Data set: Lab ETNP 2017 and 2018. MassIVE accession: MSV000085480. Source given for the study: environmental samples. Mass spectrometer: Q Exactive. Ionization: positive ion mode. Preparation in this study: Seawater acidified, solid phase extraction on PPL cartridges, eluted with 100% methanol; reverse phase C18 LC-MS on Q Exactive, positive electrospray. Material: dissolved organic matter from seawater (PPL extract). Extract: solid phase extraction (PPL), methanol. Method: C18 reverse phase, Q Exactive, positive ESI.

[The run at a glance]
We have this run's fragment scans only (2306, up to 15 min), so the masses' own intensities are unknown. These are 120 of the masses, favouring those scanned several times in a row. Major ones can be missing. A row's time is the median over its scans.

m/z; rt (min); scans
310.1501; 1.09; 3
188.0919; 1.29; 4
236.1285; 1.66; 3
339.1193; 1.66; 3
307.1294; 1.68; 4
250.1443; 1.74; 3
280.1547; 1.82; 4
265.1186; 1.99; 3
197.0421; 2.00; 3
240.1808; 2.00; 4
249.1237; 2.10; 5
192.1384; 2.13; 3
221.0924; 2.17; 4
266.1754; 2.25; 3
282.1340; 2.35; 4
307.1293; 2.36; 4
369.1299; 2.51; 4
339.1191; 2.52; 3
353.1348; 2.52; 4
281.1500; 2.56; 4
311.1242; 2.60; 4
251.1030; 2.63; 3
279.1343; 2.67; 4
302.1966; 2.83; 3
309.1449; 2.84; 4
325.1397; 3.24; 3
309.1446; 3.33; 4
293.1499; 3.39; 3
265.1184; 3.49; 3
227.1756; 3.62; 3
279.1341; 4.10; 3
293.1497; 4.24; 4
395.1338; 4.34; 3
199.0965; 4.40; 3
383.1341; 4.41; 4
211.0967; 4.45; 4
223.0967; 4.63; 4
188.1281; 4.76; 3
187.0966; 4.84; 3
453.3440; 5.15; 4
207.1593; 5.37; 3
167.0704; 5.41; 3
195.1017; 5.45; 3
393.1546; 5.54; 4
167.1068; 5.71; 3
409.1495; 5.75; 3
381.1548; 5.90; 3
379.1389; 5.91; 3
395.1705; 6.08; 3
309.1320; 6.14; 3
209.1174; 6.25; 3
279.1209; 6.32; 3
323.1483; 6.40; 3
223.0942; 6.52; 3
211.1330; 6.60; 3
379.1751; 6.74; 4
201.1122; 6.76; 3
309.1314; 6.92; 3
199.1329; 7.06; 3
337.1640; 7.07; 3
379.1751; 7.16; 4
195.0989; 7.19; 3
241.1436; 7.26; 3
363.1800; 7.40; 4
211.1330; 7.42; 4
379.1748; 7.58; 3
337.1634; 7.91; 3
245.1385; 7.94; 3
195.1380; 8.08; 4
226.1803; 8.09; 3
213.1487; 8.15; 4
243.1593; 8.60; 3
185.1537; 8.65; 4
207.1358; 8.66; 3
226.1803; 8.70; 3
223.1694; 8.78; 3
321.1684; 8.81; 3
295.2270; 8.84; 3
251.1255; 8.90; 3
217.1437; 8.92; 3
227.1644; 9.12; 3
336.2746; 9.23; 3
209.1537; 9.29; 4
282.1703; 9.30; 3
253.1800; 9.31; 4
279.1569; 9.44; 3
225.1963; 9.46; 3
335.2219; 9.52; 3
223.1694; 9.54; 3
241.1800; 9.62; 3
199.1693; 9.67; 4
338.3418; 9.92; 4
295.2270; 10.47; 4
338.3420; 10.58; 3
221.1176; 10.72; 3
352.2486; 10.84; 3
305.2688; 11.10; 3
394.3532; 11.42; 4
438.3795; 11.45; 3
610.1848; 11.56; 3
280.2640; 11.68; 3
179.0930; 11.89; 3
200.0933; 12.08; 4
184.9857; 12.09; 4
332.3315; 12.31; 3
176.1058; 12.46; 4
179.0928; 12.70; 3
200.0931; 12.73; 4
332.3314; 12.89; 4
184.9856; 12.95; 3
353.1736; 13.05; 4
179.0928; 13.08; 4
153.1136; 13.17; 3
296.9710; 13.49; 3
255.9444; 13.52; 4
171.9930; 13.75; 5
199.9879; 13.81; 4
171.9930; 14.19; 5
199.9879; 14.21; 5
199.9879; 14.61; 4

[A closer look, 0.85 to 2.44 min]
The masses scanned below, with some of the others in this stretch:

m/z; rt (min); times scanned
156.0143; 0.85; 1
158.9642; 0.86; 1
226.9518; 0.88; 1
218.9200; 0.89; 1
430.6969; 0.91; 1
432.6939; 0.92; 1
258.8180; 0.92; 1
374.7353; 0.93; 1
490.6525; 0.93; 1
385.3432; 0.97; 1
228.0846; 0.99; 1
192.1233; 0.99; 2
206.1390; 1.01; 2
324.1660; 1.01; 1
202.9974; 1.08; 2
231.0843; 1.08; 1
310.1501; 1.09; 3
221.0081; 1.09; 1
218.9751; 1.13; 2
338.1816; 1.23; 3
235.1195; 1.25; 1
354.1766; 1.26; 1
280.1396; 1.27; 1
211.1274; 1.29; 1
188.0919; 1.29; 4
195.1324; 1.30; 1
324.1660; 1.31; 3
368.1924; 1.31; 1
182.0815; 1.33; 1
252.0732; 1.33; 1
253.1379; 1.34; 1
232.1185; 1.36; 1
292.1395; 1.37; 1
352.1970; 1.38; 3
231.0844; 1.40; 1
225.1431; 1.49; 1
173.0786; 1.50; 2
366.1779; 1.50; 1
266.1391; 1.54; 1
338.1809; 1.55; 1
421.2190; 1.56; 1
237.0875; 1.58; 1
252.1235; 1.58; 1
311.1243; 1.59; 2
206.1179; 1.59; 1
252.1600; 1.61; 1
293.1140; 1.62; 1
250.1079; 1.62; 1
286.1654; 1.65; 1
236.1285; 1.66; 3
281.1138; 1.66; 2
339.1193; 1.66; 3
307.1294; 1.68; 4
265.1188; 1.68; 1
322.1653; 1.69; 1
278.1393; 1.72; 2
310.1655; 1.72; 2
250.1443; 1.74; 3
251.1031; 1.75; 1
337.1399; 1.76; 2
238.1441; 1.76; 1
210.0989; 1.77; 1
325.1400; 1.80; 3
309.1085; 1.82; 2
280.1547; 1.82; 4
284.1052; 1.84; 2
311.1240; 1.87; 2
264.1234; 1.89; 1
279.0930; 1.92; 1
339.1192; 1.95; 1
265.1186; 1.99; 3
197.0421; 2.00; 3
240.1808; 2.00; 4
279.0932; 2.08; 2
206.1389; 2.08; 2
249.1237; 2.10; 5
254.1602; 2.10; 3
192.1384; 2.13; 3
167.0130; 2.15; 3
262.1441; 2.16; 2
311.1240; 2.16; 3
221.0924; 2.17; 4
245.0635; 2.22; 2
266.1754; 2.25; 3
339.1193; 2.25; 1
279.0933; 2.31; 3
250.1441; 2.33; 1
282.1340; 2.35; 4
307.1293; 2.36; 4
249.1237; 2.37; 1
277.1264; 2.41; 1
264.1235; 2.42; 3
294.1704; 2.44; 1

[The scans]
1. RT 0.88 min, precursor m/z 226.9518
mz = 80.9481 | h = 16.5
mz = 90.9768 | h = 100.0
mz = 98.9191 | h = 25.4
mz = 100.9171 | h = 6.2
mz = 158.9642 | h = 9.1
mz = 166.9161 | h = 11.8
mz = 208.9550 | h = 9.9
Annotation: Likely salt cluster ion.

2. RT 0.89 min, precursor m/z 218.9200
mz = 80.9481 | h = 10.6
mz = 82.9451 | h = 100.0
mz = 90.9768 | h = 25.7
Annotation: Tentative composition C3HCl2F3NaO2+.
Annotated peaks:
- 82.9451 CHCl2+
Candidates for C3HCl2F3O2 [M+Na]+, with the chance of each:
- 0.36 dichloromethyl 2,2,2-trifluoroacetate, O=C(OC(Cl)Cl)C(F)(F)F
- 0.64 not listed

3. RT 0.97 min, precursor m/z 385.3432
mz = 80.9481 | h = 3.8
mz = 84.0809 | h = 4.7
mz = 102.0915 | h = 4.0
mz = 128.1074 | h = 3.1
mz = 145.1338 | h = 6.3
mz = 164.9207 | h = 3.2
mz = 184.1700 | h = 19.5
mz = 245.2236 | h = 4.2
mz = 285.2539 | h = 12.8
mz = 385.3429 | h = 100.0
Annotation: Fragments with one fitting formula: 145.1338 C7H17N2O+, 128.1074 C7H14NO+, 102.0915 C5H12NO+, 84.0809 C5H10N+. Possible markers: 84.0809 (lysine or pipecolate immonium). Tentative formulas, best first: C22H45N2O3+ 0.34. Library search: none.

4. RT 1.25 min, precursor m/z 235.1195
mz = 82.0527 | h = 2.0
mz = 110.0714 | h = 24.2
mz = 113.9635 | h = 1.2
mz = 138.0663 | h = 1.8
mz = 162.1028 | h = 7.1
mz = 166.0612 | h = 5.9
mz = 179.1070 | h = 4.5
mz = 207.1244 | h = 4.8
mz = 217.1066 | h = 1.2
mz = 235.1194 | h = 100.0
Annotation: Ion formula C11H15N4O2+; adduct and structure open. Class: Carboxylic acids and derivatives.
Annotated peaks:
- 110.0714 C5H8N3+
- 138.0663 C6H8N3O+
- 162.1028 C9H12N3+
- 166.0612 C7H8N3O2+
- 207.1244 C10H15N4O+
- 235.1194 C11H15N4O2+ (precursor)

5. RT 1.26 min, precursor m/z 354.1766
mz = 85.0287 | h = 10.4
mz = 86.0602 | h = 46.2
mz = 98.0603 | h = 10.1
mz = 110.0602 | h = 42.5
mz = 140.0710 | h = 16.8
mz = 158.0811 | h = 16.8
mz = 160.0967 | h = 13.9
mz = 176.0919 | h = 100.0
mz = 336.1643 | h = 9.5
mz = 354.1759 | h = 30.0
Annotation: Ion formula C14H28NO9+; adduct and structure open. Class: Organooxygen compounds.
Annotated peaks:
- 85.0287 C4H5O2+
- 86.0602 C4H8NO+
- 98.0603 C5H8NO+
- 110.0602 C6H8NO+
- 140.0710 C7H10NO2+
- 158.0811 C7H12NO3+
- 160.0967 C7H14NO3+
- 176.0919 C7H14NO4+
- 354.1759 C14H28NO9+ (precursor)

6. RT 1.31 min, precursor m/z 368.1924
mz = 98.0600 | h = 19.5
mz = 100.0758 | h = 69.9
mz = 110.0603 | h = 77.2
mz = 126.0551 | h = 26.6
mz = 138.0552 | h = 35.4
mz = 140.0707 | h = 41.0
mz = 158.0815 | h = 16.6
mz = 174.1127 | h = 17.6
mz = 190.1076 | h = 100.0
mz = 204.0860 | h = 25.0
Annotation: The ion is best explained as C15H30NO9+.
Annotated peaks:
- 98.0600 C5H8NO+
- 100.0758 C5H10NO+
- 110.0603 C6H8NO+
- 126.0551 C6H8NO2+
- 138.0552 C7H8NO2+
- 140.0707 C7H10NO2+
- 158.0815 C7H12NO3+
- 174.1127 C8H16NO3+
- 190.1076 C8H16NO4+
- 204.0860 C8H14NO5+

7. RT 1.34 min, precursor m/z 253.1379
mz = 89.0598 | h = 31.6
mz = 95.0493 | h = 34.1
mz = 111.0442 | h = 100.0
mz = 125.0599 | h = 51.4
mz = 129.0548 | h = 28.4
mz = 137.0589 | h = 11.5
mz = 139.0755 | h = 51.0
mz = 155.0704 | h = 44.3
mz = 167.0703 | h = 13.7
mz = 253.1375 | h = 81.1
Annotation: Fragments with one fitting formula: 95.0493 C6H7O+, 89.0598 C4H9O2+. Possible markers: 89.0598 (polyethylene glycol unit). Formula: undetermined. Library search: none.

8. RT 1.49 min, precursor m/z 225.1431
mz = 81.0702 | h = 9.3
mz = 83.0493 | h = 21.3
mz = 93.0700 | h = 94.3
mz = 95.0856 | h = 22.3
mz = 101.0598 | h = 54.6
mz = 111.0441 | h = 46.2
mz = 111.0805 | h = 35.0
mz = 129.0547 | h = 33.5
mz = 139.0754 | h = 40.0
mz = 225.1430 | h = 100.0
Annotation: Fragments with one fitting formula: 95.0856 C7H11+, 93.0700 C7H9+, 81.0702 C6H9+. Formula: undetermined. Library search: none.

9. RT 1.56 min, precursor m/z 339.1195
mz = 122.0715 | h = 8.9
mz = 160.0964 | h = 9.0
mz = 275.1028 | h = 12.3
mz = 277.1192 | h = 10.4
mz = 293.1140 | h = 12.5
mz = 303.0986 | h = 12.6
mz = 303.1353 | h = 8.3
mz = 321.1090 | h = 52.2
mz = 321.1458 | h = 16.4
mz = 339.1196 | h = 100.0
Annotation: C15H19N2O7+; most likely C15H18N2O7 as [M+H]+. No structure assigned.
Annotated peaks:
- 160.0964 C7H14NO3+
- 275.1028 C14H15N2O4+
- 277.1192 C14H17N2O4+
- 293.1140 C14H17N2O5+
- 303.0986 C15H15N2O5+
- 321.1090 C15H17N2O6+
- 339.1196 C15H19N2O7+ (precursor)

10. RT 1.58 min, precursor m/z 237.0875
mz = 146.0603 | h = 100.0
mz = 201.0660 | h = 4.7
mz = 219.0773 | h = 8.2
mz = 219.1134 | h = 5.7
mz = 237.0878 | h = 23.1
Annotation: Ion formula C11H13N2O4+; adduct and structure open.
Annotated peaks:
- 146.0603 C9H8NO+
- 201.0660 C11H9N2O2+
- 219.0773 C11H11N2O3+
- 237.0878 C11H13N2O4+ (precursor)
Candidates for C11H12N2O4 [M+H]+, with the chance of each:
- 0.34 3-(3-hydroxy-2-oxo-2,3-dihydro-1H-indol-3-yl)-alanine, NC(CC1(O)C(=O)Nc2ccccc21)C(=O)O
- 0.06 O=C(O)C(Cc1c[nH]c2ccc(O)cc12)NO
- 0.04 Formylkynurenine, NC(CC(=O)c1ccccc1NC=O)C(=O)O
- 0.56 not listed

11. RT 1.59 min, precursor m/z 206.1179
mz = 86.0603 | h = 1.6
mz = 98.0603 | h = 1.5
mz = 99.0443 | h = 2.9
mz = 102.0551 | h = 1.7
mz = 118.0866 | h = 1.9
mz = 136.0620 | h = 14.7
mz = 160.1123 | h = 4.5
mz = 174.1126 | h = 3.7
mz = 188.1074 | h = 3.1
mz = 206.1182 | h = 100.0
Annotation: Tentative composition C12H16NO2+.

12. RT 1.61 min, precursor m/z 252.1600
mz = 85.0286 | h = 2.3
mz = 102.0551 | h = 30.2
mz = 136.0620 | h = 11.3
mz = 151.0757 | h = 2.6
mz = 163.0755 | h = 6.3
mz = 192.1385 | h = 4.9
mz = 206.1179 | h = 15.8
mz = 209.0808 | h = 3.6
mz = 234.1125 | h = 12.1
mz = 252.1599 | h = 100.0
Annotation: Ion formula C14H22NO3+; adduct and structure open.
Annotated peaks:
- 85.0286 C4H5O2+
- 102.0551 C4H8NO2+
- 151.0757 C9H11O2+
- 163.0755 C10H11O2+
- 192.1385 C12H18NO+
- 206.1179 C12H16NO2+
- 252.1599 C14H22NO3+ (precursor)
Candidates for C14H21NO3 [M+H]+, with the chance of each:
- 0.10 COc1cc(CCNC(C)CC(C)=O)ccc1O
- 0.90 not listed

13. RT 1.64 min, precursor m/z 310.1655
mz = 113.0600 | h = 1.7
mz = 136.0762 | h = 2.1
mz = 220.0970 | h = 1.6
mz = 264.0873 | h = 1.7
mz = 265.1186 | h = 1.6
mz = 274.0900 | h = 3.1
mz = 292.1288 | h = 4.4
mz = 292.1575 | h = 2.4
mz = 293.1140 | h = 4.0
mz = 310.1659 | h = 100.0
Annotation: Tentative composition C16H24NO5+. This scan alone may not settle the call.

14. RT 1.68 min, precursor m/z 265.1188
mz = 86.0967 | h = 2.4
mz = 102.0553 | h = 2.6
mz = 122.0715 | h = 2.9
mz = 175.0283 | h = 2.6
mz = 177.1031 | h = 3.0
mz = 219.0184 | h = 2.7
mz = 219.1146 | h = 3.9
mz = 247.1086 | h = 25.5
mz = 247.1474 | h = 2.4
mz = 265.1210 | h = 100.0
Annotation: Losses from the precursor: H2O to 247.1086. Tentative formulas, best first: C13H17N2O4+ 0.95. The first would be C13H16N2O4 as [M+H]+. If C13H17N2O4+: fragment formulas: 247.1086 C13H15N2O3+, 177.1031 C10H13N2O+, 102.0553 C4H8NO2+, 86.0967 C5H12N+. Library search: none.

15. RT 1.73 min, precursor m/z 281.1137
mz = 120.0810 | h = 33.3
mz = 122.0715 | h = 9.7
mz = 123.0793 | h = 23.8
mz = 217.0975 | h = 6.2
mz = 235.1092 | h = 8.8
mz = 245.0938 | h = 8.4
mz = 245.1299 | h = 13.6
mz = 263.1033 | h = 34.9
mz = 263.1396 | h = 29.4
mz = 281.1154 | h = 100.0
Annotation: Losses from the precursor: H2O to 263.1033, 2 H2O to 245.0938, CH2O2 to 235.1092, CH2O2 + H2O to 217.0975. Fragments with one fitting formula: 122.0715 C6H8N3+, 120.0810 C8H10N+. Possible markers: 120.0810 (phenylalanine immonium). Formula: undetermined. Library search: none.

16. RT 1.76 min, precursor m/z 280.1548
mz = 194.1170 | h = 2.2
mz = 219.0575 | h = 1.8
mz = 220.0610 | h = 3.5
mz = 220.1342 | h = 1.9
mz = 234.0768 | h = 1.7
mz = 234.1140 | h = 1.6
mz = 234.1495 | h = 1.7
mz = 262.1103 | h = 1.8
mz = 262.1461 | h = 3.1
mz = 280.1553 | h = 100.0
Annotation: Tentative composition C15H22NO4+.
Annotated peaks:
- 194.1170 C11H16NO2+
- 220.1342 C13H18NO2+
- 234.1495 C14H20NO2+
- 280.1553 C15H22NO4+ (precursor)

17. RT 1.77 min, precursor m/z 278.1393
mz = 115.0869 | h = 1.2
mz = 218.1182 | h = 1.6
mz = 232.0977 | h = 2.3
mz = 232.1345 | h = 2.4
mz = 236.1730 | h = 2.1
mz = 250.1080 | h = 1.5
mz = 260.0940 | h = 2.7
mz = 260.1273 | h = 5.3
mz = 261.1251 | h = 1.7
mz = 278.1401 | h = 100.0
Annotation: C15H20NO4+; most likely C15H19NO4 as [M+H]+. No structure assigned.
Annotated peaks:
- 218.1182 C13H16NO2+
- 232.0977 C13H14NO3+
- 250.1080 C13H16NO4+
- 278.1401 C15H20NO4+ (precursor)

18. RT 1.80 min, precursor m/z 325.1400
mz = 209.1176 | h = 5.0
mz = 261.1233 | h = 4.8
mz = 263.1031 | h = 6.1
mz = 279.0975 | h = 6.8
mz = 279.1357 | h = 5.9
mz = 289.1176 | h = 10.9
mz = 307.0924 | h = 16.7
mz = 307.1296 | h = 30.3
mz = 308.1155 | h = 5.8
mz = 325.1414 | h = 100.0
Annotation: C15H21N2O6+; most likely C15H20N2O6 as [M+H]+. No structure assigned.
Annotated peaks:
- 209.1176 C12H17O3+
- 261.1233 C14H17N2O3+
- 263.1031 C13H15N2O4+
- 279.0975 C13H15N2O5+
- 289.1176 C15H17N2O4+
- 307.1296 C15H19N2O5+
- 325.1414 C15H21N2O6+ (precursor)

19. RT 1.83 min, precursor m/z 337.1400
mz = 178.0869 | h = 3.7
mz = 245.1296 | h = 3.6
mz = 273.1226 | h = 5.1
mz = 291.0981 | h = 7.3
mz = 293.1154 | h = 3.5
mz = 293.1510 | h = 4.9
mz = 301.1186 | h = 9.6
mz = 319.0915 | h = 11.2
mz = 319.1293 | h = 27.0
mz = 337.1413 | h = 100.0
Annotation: C16H21N2O6+; most likely C16H20N2O6 as [M+H]+. No structure assigned.
Annotated peaks:
- 178.0869 C10H12NO2+
- 245.1296 C14H17N2O2+
- 291.0981 C14H15N2O5+
- 301.1186 C16H17N2O4+
- 319.1293 C16H19N2O5+
- 337.1413 C16H21N2O6+ (precursor)

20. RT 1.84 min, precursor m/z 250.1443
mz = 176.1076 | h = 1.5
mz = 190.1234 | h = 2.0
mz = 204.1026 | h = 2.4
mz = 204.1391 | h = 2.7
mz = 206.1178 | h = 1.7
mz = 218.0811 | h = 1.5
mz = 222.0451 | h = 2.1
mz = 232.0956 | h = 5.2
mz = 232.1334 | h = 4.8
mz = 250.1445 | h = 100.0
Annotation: Tentative composition C14H20NO3+.
Annotated peaks:
- 176.1076 C11H14NO+
- 190.1234 C12H16NO+
- 204.1026 C12H14NO2+
- 204.1391 C13H18NO+
- 206.1178 C12H16NO2+
- 232.1334 C14H18NO2+
- 250.1445 C14H20NO3+ (precursor)

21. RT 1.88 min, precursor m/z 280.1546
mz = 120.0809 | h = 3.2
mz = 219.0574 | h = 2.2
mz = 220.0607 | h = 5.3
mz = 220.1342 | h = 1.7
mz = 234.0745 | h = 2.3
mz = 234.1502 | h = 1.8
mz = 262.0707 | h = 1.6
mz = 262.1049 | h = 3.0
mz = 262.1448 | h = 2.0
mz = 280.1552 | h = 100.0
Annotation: Ion formula C15H22NO4+; adduct and structure open.

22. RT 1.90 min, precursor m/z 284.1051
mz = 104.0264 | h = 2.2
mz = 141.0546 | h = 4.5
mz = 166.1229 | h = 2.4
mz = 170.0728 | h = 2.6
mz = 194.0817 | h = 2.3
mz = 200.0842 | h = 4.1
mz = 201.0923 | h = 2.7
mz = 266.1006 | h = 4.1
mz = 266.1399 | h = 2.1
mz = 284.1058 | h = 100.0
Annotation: Reads as calcium adduct ion (CaC11H20N2O4+).

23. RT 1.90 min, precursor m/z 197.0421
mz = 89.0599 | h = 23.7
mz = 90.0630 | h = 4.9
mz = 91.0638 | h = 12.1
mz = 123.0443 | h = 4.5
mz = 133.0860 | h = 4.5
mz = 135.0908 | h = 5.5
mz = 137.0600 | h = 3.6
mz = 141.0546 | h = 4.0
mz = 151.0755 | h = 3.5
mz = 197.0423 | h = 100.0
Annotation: Tentative composition C7H10NaO5+.

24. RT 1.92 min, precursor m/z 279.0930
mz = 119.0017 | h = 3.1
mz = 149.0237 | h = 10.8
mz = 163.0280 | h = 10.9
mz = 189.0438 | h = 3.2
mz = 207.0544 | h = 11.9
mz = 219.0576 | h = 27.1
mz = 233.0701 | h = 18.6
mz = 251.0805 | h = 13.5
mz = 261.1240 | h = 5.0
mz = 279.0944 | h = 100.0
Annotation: Tentative composition C18H16OP+.

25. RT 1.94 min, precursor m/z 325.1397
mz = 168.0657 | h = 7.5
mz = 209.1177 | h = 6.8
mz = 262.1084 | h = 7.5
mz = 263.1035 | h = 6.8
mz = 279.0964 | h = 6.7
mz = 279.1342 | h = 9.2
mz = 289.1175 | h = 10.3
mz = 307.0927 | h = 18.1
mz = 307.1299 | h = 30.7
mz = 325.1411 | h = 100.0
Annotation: C15H21N2O6+; most likely C15H20N2O6 as [M+H]+. No structure assigned.
Annotated peaks:
- 168.0657 C8H10NO3+
- 209.1177 C12H17O3+
- 262.1084 C14H16NO4+
- 263.1035 C13H15N2O4+
- 279.1342 C14H19N2O4+
- 307.1299 C15H19N2O5+
- 325.1411 C15H21N2O6+ (precursor)

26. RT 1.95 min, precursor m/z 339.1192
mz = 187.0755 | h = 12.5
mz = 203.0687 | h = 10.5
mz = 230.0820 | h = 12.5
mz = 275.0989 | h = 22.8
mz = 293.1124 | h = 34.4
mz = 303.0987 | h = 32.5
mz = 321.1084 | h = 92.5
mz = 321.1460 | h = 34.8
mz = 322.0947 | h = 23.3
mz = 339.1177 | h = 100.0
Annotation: C15H19N2O7+; most likely C15H18N2O7 as [M+H]+. No structure assigned.
Annotated peaks:
- 187.0755 C12H11O2+
- 230.0820 C13H12NO3+
- 303.0987 C15H15N2O5+
- 321.1084 C15H17N2O6+
- 339.1177 C15H19N2O7+ (precursor)

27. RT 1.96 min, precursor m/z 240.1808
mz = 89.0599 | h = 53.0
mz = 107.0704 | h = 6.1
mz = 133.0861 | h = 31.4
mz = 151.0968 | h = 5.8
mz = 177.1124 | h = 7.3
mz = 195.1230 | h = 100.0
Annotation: [M+NH4]+ of C10H22O5, probably 3,6,9,12-Tetraoxatetradecan-1-ol, CCOCCOCCOCCOCCO. Class: Organooxygen compounds.
Annotated peaks:
- 89.0599 C4H9O2+
- 107.0704 C4H11O3+ (piece *OCCOCCO)
- 151.0968 C6H15O4+ (piece *OCCOCCOCCO)
- 177.1124 C8H17O4+
- 195.1230 C8H19O5+
Candidates for C10H22O5 [M+NH4]+, with the chance of each:
- 0.73 3,6,9,12-Tetraoxatetradecan-1-ol, CCOCCOCCOCCOCCO
- 0.27 not listed

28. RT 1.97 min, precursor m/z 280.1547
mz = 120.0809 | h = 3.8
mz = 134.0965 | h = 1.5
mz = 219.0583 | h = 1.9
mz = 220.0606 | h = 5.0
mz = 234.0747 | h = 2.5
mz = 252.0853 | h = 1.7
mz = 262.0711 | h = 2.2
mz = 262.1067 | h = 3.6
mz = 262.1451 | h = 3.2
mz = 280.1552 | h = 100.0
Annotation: Tentative composition C15H22NO4+.

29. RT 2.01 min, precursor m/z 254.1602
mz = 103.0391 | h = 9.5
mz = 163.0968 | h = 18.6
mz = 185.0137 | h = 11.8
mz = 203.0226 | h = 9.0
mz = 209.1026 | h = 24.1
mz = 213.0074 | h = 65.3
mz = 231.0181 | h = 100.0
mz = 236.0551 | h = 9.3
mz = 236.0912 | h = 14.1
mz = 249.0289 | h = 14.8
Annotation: Ion formula C10H24NO6+; adduct and structure open. This scan alone may not settle the call.

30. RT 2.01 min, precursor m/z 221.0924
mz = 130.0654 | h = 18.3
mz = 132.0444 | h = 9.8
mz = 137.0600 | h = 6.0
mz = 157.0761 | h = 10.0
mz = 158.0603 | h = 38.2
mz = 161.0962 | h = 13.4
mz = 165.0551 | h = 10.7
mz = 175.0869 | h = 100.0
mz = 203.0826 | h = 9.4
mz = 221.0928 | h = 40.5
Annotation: Tentatively Oxindolylalanine, NC(CC1C(=O)Nc2ccccc21)C(=O)O (C11H12N2O3, [M+H]+).
Annotated peaks:
- 130.0654 C9H8N+
- 132.0444 C8H6NO+
- 137.0600 C8H9O2+
- 157.0761 C10H9N2+
- 158.0603 C10H8NO+
- 165.0551 C9H9O3+
- 175.0869 C10H11N2O+
- 203.0826 C11H11N2O2+
- 221.0928 C11H13N2O3+ (precursor)
Candidates for C11H12N2O3 [M+H]+, with the chance of each:
- 0.62 Oxindolylalanine, NC(CC1C(=O)Nc2ccccc21)C(=O)O
- 0.04 O=C(O)C1CC2c3ccccc3NOC2N1
- 0.04 2-(3-amino-2-oxo-3,4-dihydro-1H-quinolin-4-yl)acetic acid, NC1C(=O)Nc2ccccc2C1CC(=O)O
- 0.03 O=C(O)C1CC2(O)c3ccccc3NC2N1
- 0.27 not listed

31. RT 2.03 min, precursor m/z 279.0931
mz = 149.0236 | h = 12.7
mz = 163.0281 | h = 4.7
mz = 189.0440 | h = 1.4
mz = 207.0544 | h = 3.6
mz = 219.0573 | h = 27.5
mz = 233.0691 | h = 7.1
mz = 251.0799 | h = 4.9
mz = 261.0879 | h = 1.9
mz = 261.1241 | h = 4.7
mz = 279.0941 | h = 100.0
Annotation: Tentative composition C18H16OP+.

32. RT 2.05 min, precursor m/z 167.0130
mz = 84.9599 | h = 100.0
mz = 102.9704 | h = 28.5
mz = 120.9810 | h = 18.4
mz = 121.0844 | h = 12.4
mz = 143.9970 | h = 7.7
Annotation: Likely inorganic or metal-containing ion.

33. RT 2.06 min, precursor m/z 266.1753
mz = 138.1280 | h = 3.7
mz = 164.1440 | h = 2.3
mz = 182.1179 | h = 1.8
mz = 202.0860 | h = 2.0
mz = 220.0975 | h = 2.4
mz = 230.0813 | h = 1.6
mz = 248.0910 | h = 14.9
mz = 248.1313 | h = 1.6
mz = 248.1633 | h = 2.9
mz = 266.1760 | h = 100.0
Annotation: Ion formula C15H24NO3+; adduct and structure open. This scan alone may not settle the call.

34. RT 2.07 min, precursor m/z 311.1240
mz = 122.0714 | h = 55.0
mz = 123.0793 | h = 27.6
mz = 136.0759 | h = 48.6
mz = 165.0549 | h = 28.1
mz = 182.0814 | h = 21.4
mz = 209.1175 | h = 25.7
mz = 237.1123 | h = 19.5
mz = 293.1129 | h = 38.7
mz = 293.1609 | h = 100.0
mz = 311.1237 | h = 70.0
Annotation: Tentative composition C14H19N2O6+.
Annotated peaks:
- 136.0759 C8H10NO+
- 165.0549 C9H9O3+
- 182.0814 C9H12NO3+
- 209.1175 C12H17O3+
- 237.1123 C13H17O4+
- 293.1129 C14H17N2O5+
- 311.1237 C14H19N2O6+ (precursor)

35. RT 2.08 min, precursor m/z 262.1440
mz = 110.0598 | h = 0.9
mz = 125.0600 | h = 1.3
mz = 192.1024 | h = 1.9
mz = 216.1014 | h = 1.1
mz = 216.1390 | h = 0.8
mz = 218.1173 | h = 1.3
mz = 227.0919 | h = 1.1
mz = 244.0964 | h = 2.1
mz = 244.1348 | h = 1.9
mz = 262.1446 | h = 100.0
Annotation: Ion formula C15H20NO3+; adduct and structure open.
Annotated peaks:
- 110.0598 C6H8NO+
- 125.0600 C7H9O2+
- 192.1024 C11H14NO2+
- 216.1014 C13H14NO2+
- 216.1390 C14H18NO+
- 218.1173 C13H16NO2+
- 262.1446 C15H20NO3+ (precursor)

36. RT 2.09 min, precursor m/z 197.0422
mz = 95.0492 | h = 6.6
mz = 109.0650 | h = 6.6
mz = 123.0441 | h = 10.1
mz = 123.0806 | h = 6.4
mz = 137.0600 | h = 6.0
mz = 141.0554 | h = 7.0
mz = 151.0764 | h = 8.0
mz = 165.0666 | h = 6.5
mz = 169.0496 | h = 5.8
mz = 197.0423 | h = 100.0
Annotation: Tentative composition C7H10NaO5+. This scan alone may not settle the call.

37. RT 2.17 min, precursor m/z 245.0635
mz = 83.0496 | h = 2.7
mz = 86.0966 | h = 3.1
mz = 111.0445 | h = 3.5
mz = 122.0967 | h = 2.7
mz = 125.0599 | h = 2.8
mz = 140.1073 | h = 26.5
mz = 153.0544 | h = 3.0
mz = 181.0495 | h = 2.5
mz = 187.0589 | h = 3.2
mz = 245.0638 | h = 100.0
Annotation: Fragments with one fitting formula: 153.0544 C8H9O3+, 83.0496 C5H7O+. Formula: undetermined. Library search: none.

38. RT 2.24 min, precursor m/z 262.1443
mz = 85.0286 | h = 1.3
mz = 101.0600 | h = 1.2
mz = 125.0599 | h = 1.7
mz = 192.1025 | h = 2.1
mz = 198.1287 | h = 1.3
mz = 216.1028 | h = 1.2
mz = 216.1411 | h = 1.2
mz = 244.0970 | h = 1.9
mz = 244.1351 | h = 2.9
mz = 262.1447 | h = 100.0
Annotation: C15H20NO3+; most likely C15H19NO3 as [M+H]+. No structure assigned.
Annotated peaks:
- 85.0286 C4H5O2+
- 101.0600 C5H9O2+
- 125.0599 C7H9O2+
- 192.1025 C11H14NO2+
- 198.1287 C14H16N+
- 216.1028 C13H14NO2+
- 262.1447 C15H20NO3+ (precursor)

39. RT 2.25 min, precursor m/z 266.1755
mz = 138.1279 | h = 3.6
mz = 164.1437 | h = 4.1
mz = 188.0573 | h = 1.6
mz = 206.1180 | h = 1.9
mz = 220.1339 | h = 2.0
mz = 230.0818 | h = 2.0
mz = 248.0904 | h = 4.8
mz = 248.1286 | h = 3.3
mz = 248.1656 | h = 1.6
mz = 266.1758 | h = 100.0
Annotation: Ion formula C15H24NO3+; adduct and structure open.
Annotated peaks:
- 138.1279 C9H16N+
- 164.1437 C11H18N+
- 206.1180 C12H16NO2+
- 220.1339 C13H18NO2+
- 248.1656 C15H22NO2+
- 266.1758 C15H24NO3+ (precursor)

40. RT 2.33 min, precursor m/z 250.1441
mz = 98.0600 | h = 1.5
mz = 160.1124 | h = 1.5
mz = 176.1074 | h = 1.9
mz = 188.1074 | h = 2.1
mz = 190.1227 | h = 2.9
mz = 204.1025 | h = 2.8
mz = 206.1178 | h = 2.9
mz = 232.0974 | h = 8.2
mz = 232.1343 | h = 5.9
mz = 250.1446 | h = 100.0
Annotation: Ion formula C14H20NO3+; adduct and structure open.
Annotated peaks:
- 98.0600 C5H8NO+
- 160.1124 C11H14N+
- 176.1074 C11H14NO+
- 188.1074 C12H14NO+
- 190.1227 C12H16NO+
- 204.1025 C12H14NO2+
- 206.1178 C12H16NO2+
- 232.1343 C14H18NO2+
- 250.1446 C14H20NO3+ (precursor)

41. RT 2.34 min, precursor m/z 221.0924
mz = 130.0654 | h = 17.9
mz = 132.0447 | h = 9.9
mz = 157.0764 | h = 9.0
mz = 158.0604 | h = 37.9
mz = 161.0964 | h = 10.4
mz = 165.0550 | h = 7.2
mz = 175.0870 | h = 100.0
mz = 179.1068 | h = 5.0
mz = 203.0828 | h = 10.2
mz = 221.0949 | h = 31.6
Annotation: Tentatively Oxindolylalanine, NC(CC1C(=O)Nc2ccccc21)C(=O)O (C11H12N2O3, [M+H]+).
Annotated peaks:
- 130.0654 C9H8N+
- 132.0447 C8H6NO+
- 157.0764 C10H9N2+
- 158.0604 C10H8NO+
- 165.0550 C9H9O3+
- 175.0870 C10H11N2O+
- 221.0949 C11H13N2O3+ (precursor)
Candidates for C11H12N2O3 [M+H]+, with the chance of each:
- 0.62 Oxindolylalanine, NC(CC1C(=O)Nc2ccccc21)C(=O)O
- 0.04 O=C(O)C1CC2c3ccccc3NOC2N1
- 0.04 2-(3-amino-2-oxo-3,4-dihydro-1H-quinolin-4-yl)acetic acid, NC1C(=O)Nc2ccccc2C1CC(=O)O
- 0.03 O=C(O)C1CC2(O)c3ccccc3NC2N1
- 0.27 not listed

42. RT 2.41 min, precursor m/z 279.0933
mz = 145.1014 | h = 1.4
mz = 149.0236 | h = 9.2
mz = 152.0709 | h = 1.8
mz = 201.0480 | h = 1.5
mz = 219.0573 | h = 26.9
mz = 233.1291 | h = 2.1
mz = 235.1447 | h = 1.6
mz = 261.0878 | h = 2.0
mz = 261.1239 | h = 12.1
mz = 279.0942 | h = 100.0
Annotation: Tentative composition C18H16OP+.

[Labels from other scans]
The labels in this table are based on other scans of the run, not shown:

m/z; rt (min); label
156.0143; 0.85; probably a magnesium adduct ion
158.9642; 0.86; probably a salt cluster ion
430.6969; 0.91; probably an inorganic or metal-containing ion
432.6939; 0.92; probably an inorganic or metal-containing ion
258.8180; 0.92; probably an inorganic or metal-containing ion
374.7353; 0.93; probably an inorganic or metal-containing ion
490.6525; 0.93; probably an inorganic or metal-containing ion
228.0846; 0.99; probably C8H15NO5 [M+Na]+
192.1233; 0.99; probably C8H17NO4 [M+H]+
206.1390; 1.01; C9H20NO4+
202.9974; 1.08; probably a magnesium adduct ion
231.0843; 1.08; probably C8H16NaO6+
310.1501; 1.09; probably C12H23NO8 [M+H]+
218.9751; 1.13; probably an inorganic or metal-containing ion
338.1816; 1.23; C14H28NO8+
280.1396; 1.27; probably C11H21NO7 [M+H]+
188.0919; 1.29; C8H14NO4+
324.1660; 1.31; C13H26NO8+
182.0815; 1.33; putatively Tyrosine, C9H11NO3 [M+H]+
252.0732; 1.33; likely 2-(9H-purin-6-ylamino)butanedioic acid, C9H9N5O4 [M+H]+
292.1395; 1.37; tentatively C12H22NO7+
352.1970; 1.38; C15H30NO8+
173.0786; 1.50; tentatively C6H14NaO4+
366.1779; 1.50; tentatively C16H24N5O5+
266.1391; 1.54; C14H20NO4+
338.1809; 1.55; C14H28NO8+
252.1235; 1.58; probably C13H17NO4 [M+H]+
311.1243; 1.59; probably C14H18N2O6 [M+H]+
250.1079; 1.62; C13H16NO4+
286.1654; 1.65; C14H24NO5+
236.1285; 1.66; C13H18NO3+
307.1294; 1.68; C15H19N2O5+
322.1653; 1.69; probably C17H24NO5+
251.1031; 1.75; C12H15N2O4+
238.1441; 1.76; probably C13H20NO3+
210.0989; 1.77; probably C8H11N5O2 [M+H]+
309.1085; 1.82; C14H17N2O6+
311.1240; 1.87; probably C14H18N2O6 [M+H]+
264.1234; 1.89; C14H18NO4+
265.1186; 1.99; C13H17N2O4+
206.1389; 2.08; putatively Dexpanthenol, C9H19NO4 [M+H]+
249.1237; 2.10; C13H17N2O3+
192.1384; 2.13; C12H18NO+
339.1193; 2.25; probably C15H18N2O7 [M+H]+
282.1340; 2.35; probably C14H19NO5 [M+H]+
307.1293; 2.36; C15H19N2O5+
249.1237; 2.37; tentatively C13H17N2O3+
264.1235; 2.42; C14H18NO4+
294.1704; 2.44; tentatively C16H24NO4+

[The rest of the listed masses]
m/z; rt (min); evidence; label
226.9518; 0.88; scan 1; probably a salt cluster ion
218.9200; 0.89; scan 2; tentatively C3HCl2F3NaO2+
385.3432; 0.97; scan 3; unknown
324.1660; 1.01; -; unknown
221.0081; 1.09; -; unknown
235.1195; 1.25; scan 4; C11H15N4O2+
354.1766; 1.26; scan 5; C14H28NO9+
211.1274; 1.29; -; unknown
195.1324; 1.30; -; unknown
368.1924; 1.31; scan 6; C15H30NO9+
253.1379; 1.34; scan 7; unknown
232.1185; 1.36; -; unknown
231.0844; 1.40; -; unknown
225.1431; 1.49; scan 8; unknown
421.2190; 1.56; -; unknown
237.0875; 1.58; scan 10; C11H13N2O4+
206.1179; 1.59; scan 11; tentatively C12H16NO2+
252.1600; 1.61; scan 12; C14H22NO3+
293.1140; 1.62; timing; probably [M+H-H2O]+ of the molecule that gives 311.1243 (C14H18N2O6)
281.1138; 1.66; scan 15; unknown
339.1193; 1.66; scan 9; probably C15H18N2O7 [M+H]+
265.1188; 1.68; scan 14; unknown
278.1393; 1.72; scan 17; probably C15H19NO4 [M+H]+
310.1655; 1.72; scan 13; tentatively C16H24NO5+
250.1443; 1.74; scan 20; tentatively C14H20NO3+
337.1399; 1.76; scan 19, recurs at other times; probably C16H20N2O6 [M+H]+ (perhaps background, or a peak's tail)
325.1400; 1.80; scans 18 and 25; probably C15H20N2O6 [M+H]+
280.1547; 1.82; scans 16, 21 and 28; tentatively C15H22NO4+
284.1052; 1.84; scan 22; probably a calcium adduct ion
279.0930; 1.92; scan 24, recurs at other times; tentatively C18H16OP+ (perhaps background, or a peak's tail)
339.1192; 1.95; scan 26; probably C15H18N2O7 [M+H]+
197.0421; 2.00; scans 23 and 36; tentatively C7H10NaO5+
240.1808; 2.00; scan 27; likely 3,6,9,12-Tetraoxatetradecan-1-ol, C10H22O5 [M+NH4]+, usually a lab contaminant
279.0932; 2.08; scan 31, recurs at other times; tentatively C18H16OP+ (perhaps background, or a peak's tail)
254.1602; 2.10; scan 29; probably C10H24NO6+
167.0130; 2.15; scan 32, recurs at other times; probably an inorganic or metal-containing ion (perhaps background, or a peak's tail)
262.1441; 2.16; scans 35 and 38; probably C15H19NO3 [M+H]+
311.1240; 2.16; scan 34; tentatively C14H19N2O6+
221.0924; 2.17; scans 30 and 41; tentatively Oxindolylalanine, C11H12N2O3 [M+H]+
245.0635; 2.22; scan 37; unknown
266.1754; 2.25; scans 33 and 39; probably C15H24NO3+
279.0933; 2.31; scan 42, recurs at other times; tentatively C18H16OP+ (perhaps background, or a peak's tail)
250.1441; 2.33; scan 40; C14H20NO3+
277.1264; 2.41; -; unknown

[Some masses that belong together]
- At 1.59 min, 2 masses probably come from one molecule, C14H18N2O6: 311.1243 [M+H]+ and 293.1140 [M+H-H2O]+.